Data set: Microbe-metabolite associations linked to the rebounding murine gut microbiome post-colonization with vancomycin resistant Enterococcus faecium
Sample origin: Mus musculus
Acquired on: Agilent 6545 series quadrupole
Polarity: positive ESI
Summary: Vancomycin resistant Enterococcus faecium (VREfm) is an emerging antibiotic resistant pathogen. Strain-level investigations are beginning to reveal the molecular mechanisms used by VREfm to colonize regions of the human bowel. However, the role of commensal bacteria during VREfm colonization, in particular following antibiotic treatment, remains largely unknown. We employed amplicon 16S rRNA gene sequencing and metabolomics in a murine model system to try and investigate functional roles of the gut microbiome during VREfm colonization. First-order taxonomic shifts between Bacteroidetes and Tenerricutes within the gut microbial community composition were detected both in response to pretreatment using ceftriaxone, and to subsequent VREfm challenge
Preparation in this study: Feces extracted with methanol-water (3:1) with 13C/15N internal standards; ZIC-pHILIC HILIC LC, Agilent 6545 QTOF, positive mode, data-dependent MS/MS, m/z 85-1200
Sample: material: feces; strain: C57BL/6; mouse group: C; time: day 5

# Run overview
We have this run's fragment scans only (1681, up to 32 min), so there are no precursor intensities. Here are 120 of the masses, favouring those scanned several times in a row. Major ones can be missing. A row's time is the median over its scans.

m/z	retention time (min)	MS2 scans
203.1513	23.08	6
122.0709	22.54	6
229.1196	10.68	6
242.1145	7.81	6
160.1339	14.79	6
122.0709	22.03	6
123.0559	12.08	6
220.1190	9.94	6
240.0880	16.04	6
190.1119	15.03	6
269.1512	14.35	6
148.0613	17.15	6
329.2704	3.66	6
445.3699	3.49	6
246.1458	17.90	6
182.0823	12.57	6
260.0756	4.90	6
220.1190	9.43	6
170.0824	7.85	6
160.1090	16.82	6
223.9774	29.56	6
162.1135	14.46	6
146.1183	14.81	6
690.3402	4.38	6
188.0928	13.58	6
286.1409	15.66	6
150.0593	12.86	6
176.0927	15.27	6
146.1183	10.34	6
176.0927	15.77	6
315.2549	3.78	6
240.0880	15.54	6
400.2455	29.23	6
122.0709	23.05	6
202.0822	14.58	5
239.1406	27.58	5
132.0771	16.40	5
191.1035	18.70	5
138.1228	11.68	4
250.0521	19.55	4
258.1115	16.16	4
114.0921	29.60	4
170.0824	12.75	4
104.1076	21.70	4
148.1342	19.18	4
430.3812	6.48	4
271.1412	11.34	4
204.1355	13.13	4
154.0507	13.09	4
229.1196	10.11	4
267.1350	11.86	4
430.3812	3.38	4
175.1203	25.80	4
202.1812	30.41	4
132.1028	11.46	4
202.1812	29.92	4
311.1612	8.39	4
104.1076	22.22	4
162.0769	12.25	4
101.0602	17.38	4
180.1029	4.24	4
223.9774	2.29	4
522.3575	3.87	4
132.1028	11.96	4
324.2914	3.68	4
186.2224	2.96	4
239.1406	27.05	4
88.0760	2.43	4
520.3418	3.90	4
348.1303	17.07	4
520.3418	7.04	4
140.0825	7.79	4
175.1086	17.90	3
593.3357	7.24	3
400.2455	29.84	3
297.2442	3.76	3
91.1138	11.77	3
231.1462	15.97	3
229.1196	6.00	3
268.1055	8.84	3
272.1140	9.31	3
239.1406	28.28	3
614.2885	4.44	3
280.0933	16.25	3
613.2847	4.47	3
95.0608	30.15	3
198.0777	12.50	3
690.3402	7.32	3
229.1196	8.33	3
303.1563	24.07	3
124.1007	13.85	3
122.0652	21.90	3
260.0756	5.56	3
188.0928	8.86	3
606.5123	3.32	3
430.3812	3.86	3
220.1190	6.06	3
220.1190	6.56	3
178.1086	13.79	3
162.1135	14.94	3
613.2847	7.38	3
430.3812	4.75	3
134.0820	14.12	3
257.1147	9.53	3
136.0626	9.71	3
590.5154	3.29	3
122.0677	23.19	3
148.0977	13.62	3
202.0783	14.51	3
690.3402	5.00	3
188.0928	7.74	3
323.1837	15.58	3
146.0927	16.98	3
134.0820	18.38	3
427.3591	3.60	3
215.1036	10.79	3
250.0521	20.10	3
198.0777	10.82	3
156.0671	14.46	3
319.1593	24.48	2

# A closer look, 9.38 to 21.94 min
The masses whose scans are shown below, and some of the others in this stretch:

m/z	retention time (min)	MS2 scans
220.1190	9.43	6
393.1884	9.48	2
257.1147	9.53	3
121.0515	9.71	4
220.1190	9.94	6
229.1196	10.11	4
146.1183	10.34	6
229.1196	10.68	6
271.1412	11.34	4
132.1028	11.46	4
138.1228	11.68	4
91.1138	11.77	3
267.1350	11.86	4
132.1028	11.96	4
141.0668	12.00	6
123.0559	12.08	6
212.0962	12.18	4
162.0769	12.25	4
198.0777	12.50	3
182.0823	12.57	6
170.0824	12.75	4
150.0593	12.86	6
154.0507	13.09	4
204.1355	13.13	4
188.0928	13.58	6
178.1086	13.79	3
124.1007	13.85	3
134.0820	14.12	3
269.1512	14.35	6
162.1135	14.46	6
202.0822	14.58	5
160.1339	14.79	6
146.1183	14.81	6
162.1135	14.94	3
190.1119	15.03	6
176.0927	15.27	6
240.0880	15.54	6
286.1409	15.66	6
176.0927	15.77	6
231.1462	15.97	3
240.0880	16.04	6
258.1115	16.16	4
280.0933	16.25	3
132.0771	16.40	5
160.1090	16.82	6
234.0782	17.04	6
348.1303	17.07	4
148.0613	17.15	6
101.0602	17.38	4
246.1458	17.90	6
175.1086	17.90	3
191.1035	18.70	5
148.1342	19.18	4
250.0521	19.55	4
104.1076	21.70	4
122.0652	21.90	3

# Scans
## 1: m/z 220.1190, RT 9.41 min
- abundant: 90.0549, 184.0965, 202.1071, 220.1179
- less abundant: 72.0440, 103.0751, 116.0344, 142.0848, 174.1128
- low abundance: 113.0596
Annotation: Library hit: pantothenic acid; C9H17NO5; [M+H]+; CC(C)(CO)C(O)C(=O)NCCC(=O)O.
Peak assignments:
  72.0440 C3H6NO+ (C6H12O4 lost)
  90.0549 C3H8NO2+ (C6H10O3 lost)
  103.0751 C5H11O2+ (C4H7NO3 lost)
  113.0596 C6H9O2+ (C3H9NO3 lost)
  116.0344 C4H6NO3+ (C5H12O2 lost)
  174.1128 C8H16NO3+ (CH2O2 lost)
  184.0965 C9H14NO3+ (2 H2O lost)
  202.1071 C9H16NO4+ (H2O lost)
  220.1179 C9H18NO5+ (precursor)

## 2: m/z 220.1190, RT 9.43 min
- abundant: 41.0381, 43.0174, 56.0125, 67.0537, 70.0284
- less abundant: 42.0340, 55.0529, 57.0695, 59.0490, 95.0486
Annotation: Level 2: pantothenic acid | C9H17NO5 | [M+H]+ | C(CNC(=O)C(O)C(C)(C)CO)C(=O)O.
Peak assignments:
  41.0381 C3H5+ (C6H13NO5 lost)
  42.0340 C2H4N+ (C7H14O5 lost)
  43.0174 C2H3O+ (C7H15NO4 lost)
  56.0125 C2H2NO+ (C7H16O4 lost)
  57.0695 C4H9+ (C5H9NO5 lost)
  59.0490 C3H7O+ (C6H11NO4 lost)
  67.0537 C5H7+ (C4H11NO5 lost)
  70.0284 C3H4NO+ (C6H14O4 lost)
  95.0486 C6H7O+

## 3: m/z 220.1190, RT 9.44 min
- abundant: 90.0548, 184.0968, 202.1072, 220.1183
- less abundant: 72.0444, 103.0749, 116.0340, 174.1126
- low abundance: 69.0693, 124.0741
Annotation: Level 2: pantothenic acid | C9H17NO5 | [M+H]+ | CC(C)(CO)C(O)C(=O)NCCC(=O)O.
Peak assignments:
  69.0693 C5H9+ (C4H9NO5 lost)
  72.0444 C3H6NO+ (C6H12O4 lost)
  90.0548 C3H8NO2+ (C6H10O3 lost)
  103.0749 C5H11O2+ (C4H7NO3 lost)
  116.0340 C4H6NO3+ (C5H12O2 lost)
  174.1126 C8H16NO3+ (CH2O2 lost)
  184.0968 C9H14NO3+ (2 H2O lost)
  202.1072 C9H16NO4+ (H2O lost)
  220.1183 C9H18NO5+ (precursor)

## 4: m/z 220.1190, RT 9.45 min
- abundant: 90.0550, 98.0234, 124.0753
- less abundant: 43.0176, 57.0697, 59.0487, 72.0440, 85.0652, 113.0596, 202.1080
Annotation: C9H17NO5, seen as [M+H]+. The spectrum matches pantothenic acid, C(O)C(C)(C)C(O)C(=O)NCCC(=O)O (MSI level 2).
Peak assignments:
  43.0176 C2H3O+ (C7H15NO4 lost)
  57.0697 C4H9+ (C5H9NO5 lost)
  59.0487 C3H7O+ (C6H11NO4 lost)
  72.0440 C3H6NO+ (C6H12O4 lost)
  85.0652 C5H9O+ (C4H9NO4 lost)
  90.0550 C3H8NO2+ (C6H10O3 lost)
  98.0234 C4H4NO2+
  113.0596 C6H9O2+ (C3H9NO3 lost)
  124.0753 C7H10NO+
  202.1080 C9H16NO4+ (H2O lost)

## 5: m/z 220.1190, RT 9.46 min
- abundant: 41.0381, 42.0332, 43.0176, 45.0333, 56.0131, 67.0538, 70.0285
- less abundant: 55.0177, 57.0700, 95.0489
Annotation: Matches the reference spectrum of pantothenic acid. Formula C9H17NO5, ion [M+H]+, structure CC(C)(CO)C(O)C(=O)NCCC(=O)O.
Peak assignments:
  41.0381 C3H5+ (C6H13NO5 lost)
  42.0332 C2H4N+ (C7H14O5 lost)
  43.0176 C2H3O+ (C7H15NO4 lost)
  45.0333 C2H5O+ (C7H13NO4 lost)
  55.0177 C3H3O+ (C6H15NO4 lost)
  56.0131 C2H2NO+ (C7H16O4 lost)
  57.0700 C4H9+ (C5H9NO5 lost)
  67.0538 C5H7+ (C4H11NO5 lost)
  70.0285 C3H4NO+ (C6H14O4 lost)
  95.0489 C6H7O+

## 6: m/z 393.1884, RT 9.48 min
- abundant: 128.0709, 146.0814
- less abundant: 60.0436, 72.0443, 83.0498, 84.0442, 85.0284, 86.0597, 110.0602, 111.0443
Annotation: Ion C16H29N2O9+, likely [M+H]+ of C16H28N2O9; structure open. (p = 0.79).
Peak assignments:
  60.0436 C2H6NO+
  72.0443 C3H6NO+
  83.0498 C5H7O+
  84.0442 C4H6NO+
  85.0284 C4H5O2+
  86.0597 C4H8NO+
  110.0602 C6H8NO+
  111.0443 C6H7O2+
  128.0709 C6H10NO2+
  146.0814 C6H12NO3+
Ranked candidates for C16H28N2O9 [M+H]+:
  CC(=O)NC1C(O)C(C)OC(OC2C(O)C(C)OC(O)C2NC(C)=O)C1O (in silico) 0.08
  CC(=O)NC1C(C)OC(OC2C(O)C(O)OC(C)C2NC(C)=O)C(O)C1O 0.06
  something else 0.86

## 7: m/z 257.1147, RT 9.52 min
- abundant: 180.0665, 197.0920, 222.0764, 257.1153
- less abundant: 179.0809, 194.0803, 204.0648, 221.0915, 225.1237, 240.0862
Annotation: Ion formula C11H17N2O5+; adduct and structure open. (p = 1.00).
Peak assignments:
  179.0809 C9H11N2O2+ (C2H6O3 lost)
  194.0803 C10H12NO3+ (CH5NO2 lost)
  197.0920 C9H13N2O3+ (C2H4O2 lost)
  204.0648 C11H10NO3+ (2 H2O + NH3 lost)
  221.0915 C11H13N2O3+ (2 H2O lost)
  222.0764 C11H12NO4+ (H2O + NH3 lost)
  240.0862 C11H14NO5+ (NH3 lost)
  257.1153 C11H17N2O5+ (precursor)

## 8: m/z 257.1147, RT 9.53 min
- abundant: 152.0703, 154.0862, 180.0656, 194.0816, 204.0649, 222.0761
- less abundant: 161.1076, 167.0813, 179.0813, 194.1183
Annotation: Ion formula C11H17N2O5+; adduct and structure open. (p = 1.00).
Peak assignments:
  152.0703 C8H10NO2+ (C3H7NO3 lost)
  154.0862 C8H12NO2+ (C3H5NO3 lost)
  161.1076 C10H13N2+ (CH4O5 lost)
  167.0813 C8H11N2O2+ (C3H6O3 lost)
  179.0813 C9H11N2O2+ (C2H6O3 lost)
  180.0656 C9H10NO3+ (C2H7NO2 lost)
  194.0816 C10H12NO3+ (CH5NO2 lost)
  204.0649 C11H10NO3+ (2 H2O + NH3 lost)
  222.0761 C11H12NO4+ (H2O + NH3 lost)

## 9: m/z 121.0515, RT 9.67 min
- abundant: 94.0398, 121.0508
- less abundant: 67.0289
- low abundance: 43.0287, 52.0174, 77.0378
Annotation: Purine, C5H4N4, [M+H]+, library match (level 2). SMILES c1ncc2nc[nH]c2n1.
Peak assignments:
  52.0174 C3H2N+ (C2H3N3 lost)
  67.0289 C3H3N2+ (C2H2N2 lost)
  94.0398 C4H4N3+ (HCN lost)
  121.0508 C5H5N4+ (precursor)

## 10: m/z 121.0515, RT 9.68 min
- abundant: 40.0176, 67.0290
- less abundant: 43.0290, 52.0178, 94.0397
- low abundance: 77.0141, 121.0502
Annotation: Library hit: Purine; C5H4N4; [M+H]+; c12cncnc1[nH]cn2. Isomers are not excluded.
Peak assignments:
  40.0176 C2H2N+ (C3H3N3 lost)
  52.0178 C3H2N+ (C2H3N3 lost)
  67.0290 C3H3N2+ (C2H2N2 lost)
  94.0397 C4H4N3+ (HCN lost)
  121.0502 C5H5N4+ (precursor)

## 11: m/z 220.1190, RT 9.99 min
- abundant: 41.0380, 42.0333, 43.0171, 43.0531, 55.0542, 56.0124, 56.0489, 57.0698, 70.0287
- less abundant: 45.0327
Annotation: [M+H]+ of C9H17NO5, probably pantothenic acid, CC(C)(CO)C(O)C(=O)NCCC(=O)O. (p = 0.83).
Peak assignments:
  41.0380 C3H5+ (C6H13NO5 lost)
  42.0333 C2H4N+ (C7H14O5 lost)
  43.0171 C2H3O+ (C7H15NO4 lost)
  45.0327 C2H5O+ (C7H13NO4 lost)
  55.0542 C4H7+ (C5H11NO5 lost)
  56.0124 C2H2NO+ (C7H16O4 lost)
  56.0489 C3H6N+ (C6H12O5 lost)
  57.0698 C4H9+ (C5H9NO5 lost)
  70.0287 C3H4NO+ (C6H14O4 lost)
Ranked candidates for C9H17NO5 [M+H]+:
  pantothenic acid, CC(C)(CO)C(O)C(=O)NCCC(=O)O 0.83
  3-[(3,5-dihydroxy-3-methylpentanoyl)amino]propanoic acid, CC(O)(CCO)CC(=O)NCCC(=O)O 0.03
  something else 0.14

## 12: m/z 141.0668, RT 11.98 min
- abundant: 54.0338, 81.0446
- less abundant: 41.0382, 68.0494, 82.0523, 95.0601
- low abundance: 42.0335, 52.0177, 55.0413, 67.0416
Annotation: Ion C6H9N2O2+, likely [M+H]+ of C6H8N2O2; structure open. (p = 1.00).
Peak assignments:
  41.0382 C3H5+ (C3H4N2O2 lost)
  54.0338 C3H4N+ (C3H5NO2 lost)
  68.0494 C4H6N+ (C2H3NO2 lost)
  81.0446 C4H5N2+ (C2H4O2 lost)
  95.0601 C5H7N2+ (CH2O2 lost)
Ranked candidates for C6H8N2O2 [M+H]+:
  imidazole propionate, O=C(O)CCc1c[nH]cn1 0.39
  O=C(O)CC1C=CNC=N1 (in silico) 0.05
  2-(1,2-dihydropyrazin-2-yl)acetic acid, O=C(O)CC1C=NC=CN1 0.04
  something else 0.52

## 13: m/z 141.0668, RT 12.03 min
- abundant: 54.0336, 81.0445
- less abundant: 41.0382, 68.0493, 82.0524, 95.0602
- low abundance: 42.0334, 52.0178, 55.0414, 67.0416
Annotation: Ion C6H9N2O2+, likely [M+H]+ of C6H8N2O2; structure open. (p = 1.00).
Peak assignments:
  41.0382 C3H5+ (C3H4N2O2 lost)
  54.0336 C3H4N+ (C3H5NO2 lost)
  68.0493 C4H6N+ (C2H3NO2 lost)
  81.0445 C4H5N2+ (C2H4O2 lost)
  95.0602 C5H7N2+ (CH2O2 lost)
Ranked candidates for C6H8N2O2 [M+H]+:
  imidazole propionate, O=C(O)CCc1c[nH]cn1 0.39
  O=C(O)CC1C=CNC=N1 (in silico) 0.05
  2-(1,2-dihydropyrazin-2-yl)acetic acid, O=C(O)CC1C=NC=CN1 0.04
  something else 0.52

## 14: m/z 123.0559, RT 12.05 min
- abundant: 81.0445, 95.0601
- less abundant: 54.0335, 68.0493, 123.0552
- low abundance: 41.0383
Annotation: Ion formula C6H7N2O+; adduct and structure open. (p = 1.00).
Peak assignments:
  41.0383 C3H5+ (C3H2N2O lost)
  54.0335 C3H4N+ (C3H3NO lost)
  68.0493 C4H6N+ (C2HNO lost)
  81.0445 C4H5N2+ (C2H2O lost)
  95.0601 C5H7N2+ (CO lost)
  123.0552 C6H7N2O+ (precursor)

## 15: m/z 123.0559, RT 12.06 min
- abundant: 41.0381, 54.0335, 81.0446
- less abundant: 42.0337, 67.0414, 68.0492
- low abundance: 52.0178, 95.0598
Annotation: Ion formula C6H7N2O+; adduct and structure open. (p = 1.00).
Peak assignments:
  41.0381 C3H5+ (C3H2N2O lost)
  42.0337 C2H4N+ (C4H3NO lost)
  54.0335 C3H4N+ (C3H3NO lost)
  68.0492 C4H6N+ (C2HNO lost)
  81.0446 C4H5N2+ (C2H2O lost)

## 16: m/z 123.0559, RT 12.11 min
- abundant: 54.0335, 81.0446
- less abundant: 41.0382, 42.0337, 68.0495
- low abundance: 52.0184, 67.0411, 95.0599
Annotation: Ion C6H7N2O+, likely [M+H]+ of C6H6N2O; structure open. (p = 0.97).
Peak assignments:
  41.0382 C3H5+ (C3H2N2O lost)
  42.0337 C2H4N+ (C4H3NO lost)
  52.0184 C3H2N+ (C3H5NO lost)
  54.0335 C3H4N+ (C3H3NO lost)
  68.0495 C4H6N+ (C2HNO lost)
  81.0446 C4H5N2+ (C2H2O lost)
Ranked candidates for C6H6N2O [M+H]+:
  1-pyrimidin-4-ylethanone, CC(=O)c1ccncn1 0.50
  2-Acetylpyrazine, CC(=O)c1cnccn1 0.18
  6,7-dihydropyrrolo[1,2-c]imidazol-5-one, O=C1CCc2cncn21 0.05
  something else 0.27

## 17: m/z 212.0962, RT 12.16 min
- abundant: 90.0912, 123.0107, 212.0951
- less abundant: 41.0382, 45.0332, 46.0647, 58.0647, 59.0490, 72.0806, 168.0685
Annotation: Ion formula C7H18NO4S+; adduct and structure open. (p = 1.00). Likely class: Organic sulfonic acids and derivatives.
Peak assignments:
  41.0382 C3H5+
  45.0332 C2H5O+ (C5H13NO3S lost)
  46.0647 C2H8N+ (C5H10O4S lost)
  58.0647 C3H8N+ (C4H10O4S lost)
  59.0490 C3H7O+ (C4H11NO3S lost)
  72.0806 C4H10N+ (C3H8O4S lost)
  90.0912 C4H12NO+ (C3H6O3S lost)
  123.0107 C3H7O3S+ (C4H11NO lost)
  168.0685 C5H14NO3S+ (C2H4O lost)
  212.0951 C7H18NO4S+ (precursor)

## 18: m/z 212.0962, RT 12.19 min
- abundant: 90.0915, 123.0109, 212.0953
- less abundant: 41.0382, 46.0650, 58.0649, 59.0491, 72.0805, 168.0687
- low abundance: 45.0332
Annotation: Ion formula C7H18NO4S+; adduct and structure open. (p = 1.00).
Peak assignments:
  41.0382 C3H5+
  45.0332 C2H5O+ (C5H13NO3S lost)
  46.0650 C2H8N+ (C5H10O4S lost)
  58.0649 C3H8N+ (C4H10O4S lost)
  59.0491 C3H7O+ (C4H11NO3S lost)
  72.0805 C4H10N+ (C3H8O4S lost)
  90.0915 C4H12NO+ (C3H6O3S lost)
  123.0109 C3H7O3S+ (C4H11NO lost)
  168.0687 C5H14NO3S+ (C2H4O lost)
  212.0953 C7H18NO4S+ (precursor)

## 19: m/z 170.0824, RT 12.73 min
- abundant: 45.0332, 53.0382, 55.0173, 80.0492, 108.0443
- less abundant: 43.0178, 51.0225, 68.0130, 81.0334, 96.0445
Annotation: Ion C8H12NO3+, likely [M+H]+ of C8H11NO3; structure open. (p = 0.82).
Peak assignments:
  43.0178 C2H3O+ (C6H9NO2 lost)
  45.0332 C2H5O+ (C6H7NO2 lost)
  51.0225 C4H3+ (C4H9NO3 lost)
  53.0382 C4H5+ (C4H7NO3 lost)
  55.0173 C3H3O+ (C5H9NO2 lost)
  68.0130 C3H2NO+ (C5H10O2 lost)
  80.0492 C5H6N+ (C3H6O3 lost)
  81.0334 C5H5O+ (C3H7NO2 lost)
  96.0445 C5H6NO+ (C3H6O2 lost)
  108.0443 C6H6NO+ (C2H6O2 lost)

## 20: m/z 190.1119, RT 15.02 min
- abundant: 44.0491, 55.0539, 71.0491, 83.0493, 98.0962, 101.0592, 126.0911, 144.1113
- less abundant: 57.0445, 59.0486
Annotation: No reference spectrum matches. Formula: undetermined. Low-mass fragments fit 98.0962 C6H12N+, 57.0445 C2H5N2+, 55.0539 C4H7+, 44.0491 C2H6N+.

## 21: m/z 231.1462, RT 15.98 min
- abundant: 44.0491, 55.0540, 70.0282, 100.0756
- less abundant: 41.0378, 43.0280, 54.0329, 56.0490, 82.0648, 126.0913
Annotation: Ion C9H19N4O3+, likely [M+H]+ of C9H18N4O3; structure open. (p = 0.90).
Peak assignments:
  41.0378 C3H5+ (C6H14N4O3 lost)
  44.0491 C2H6N+ (C7H13N3O3 lost)
  54.0329 C3H4N+ (C6H15N3O3 lost)
  55.0540 C4H7+ (C5H12N4O3 lost)
  56.0490 C3H6N+ (C6H13N3O3 lost)
  70.0282 C3H4NO+ (C6H15N3O2 lost)
  82.0648 C5H8N+ (C4H11N3O3 lost)
  100.0756 C5H10NO+ (C4H9N3O2 lost)
  126.0913 C7H12NO+ (C2H7N3O2 lost)
Ranked candidates for C9H18N4O3 [M+H]+:
  CC(NC(=O)CCCCNC(=N)N)C(=O)O (in silico) 0.17
  something else 0.83

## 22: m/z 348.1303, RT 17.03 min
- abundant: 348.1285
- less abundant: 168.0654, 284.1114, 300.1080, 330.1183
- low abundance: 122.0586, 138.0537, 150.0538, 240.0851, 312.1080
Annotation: Ion formula C14H22NO9+; adduct and structure open. (p = 0.97).
Peak assignments:
  150.0538 C8H8NO2+ (C6H14O7 lost)
  168.0654 C8H10NO3+ (C6H12O6 lost)
  284.1114 C13H18NO6+ (CH2O2 + H2O lost)
  300.1080 C13H18NO7+ (CH4O2 lost)
  312.1080 C14H18NO7+ (2 H2O lost)
  330.1183 C14H20NO8+ (H2O lost)
  348.1285 C14H22NO9+ (precursor)

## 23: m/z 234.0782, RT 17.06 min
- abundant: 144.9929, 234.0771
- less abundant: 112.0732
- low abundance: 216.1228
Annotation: Ion C7H17NNaO4S+, likely [M+Na]+ of C7H17NO4S; structure open. (p = 0.99). Likely class: Organic sulfonic acids and derivatives.
Peak assignments:
  112.0732 C4H11NNaO+ (C3H6O3S lost)
  144.9929 C3H6NaO3S+ (C4H11NO lost)
  234.0771 C7H17NNaO4S+ (precursor)
Ranked candidates for C7H17NO4S [M+Na]+:
  C[N+](C)(CCO)CCCS(=O)(=O)[O-] 0.50
  something else 0.50

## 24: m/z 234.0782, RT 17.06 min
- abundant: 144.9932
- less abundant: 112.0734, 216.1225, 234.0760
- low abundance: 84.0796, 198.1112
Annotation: Ion C7H17NNaO4S+, likely [M+Na]+ of C7H17NO4S; structure open. (p = 0.98). Likely class: Organic sulfonic acids and derivatives.
Peak assignments:
  112.0734 C4H11NNaO+ (C3H6O3S lost)
  144.9932 C3H6NaO3S+ (C4H11NO lost)
  234.0760 C7H17NNaO4S+ (precursor)
Ranked candidates for C7H17NO4S [M+Na]+:
  C[N+](C)(CCO)CCCS(=O)(=O)[O-] 0.50
  something else 0.50

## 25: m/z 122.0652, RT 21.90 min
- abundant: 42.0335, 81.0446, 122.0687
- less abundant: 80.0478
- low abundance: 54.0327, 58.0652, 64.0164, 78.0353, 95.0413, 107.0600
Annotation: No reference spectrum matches. Formula: undetermined.

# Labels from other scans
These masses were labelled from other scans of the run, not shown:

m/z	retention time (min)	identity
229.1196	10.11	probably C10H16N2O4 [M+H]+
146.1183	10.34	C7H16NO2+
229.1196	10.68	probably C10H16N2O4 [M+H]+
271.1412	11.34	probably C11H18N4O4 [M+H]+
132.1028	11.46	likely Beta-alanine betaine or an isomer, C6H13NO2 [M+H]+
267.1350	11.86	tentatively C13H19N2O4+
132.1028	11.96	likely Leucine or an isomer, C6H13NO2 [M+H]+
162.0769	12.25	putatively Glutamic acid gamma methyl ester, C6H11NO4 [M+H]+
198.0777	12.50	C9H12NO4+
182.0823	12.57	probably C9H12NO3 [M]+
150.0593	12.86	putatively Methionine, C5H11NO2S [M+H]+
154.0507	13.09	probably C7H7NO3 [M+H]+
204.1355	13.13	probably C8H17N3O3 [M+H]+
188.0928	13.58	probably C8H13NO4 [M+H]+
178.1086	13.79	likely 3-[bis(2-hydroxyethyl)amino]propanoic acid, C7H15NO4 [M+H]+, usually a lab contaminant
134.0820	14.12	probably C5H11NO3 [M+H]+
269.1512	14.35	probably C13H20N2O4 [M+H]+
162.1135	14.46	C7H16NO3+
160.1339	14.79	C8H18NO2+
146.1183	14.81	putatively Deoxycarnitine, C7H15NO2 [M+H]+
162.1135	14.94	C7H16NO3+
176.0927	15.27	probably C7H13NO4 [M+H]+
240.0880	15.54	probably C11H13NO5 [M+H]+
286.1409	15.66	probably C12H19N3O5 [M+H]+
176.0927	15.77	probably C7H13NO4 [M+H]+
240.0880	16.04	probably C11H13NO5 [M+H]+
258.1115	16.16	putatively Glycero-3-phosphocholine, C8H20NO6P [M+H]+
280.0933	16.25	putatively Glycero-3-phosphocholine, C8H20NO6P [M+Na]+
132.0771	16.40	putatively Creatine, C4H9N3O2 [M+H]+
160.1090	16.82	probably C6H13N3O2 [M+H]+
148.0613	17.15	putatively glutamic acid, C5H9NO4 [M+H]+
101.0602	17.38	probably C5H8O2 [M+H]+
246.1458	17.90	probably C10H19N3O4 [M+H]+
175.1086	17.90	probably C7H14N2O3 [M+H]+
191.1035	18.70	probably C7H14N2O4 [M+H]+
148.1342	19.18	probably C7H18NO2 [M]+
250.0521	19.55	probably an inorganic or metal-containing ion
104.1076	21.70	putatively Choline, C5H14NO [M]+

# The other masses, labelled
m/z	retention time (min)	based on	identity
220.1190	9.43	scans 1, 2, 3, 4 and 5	putatively pantothenic acid, C9H17NO5 [M+H]+
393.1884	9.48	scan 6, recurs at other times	probably C16H28N2O9 [M+H]+ (perhaps background, or a peak's tail)
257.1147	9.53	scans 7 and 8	C11H17N2O5+
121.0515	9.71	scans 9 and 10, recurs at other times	putatively Purine, C5H4N4 [M+H]+ (perhaps background, or a peak's tail)
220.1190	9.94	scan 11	likely pantothenic acid, C9H17NO5 [M+H]+
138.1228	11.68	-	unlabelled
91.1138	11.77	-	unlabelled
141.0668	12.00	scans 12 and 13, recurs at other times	probably C6H8N2O2 [M+H]+ (perhaps background, or a peak's tail)
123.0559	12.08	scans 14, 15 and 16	probably C6H6N2O [M+H]+
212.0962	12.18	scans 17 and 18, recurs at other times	C7H18NO4S+ (perhaps background, or a peak's tail)
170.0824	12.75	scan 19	probably C8H11NO3 [M+H]+
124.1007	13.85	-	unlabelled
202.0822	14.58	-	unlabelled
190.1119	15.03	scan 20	unlabelled
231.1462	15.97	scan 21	probably C9H18N4O3 [M+H]+
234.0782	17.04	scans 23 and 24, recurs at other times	probably C7H17NO4S [M+Na]+ (perhaps background, or a peak's tail)
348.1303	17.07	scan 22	C14H22NO9+
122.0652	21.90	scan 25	unlabelled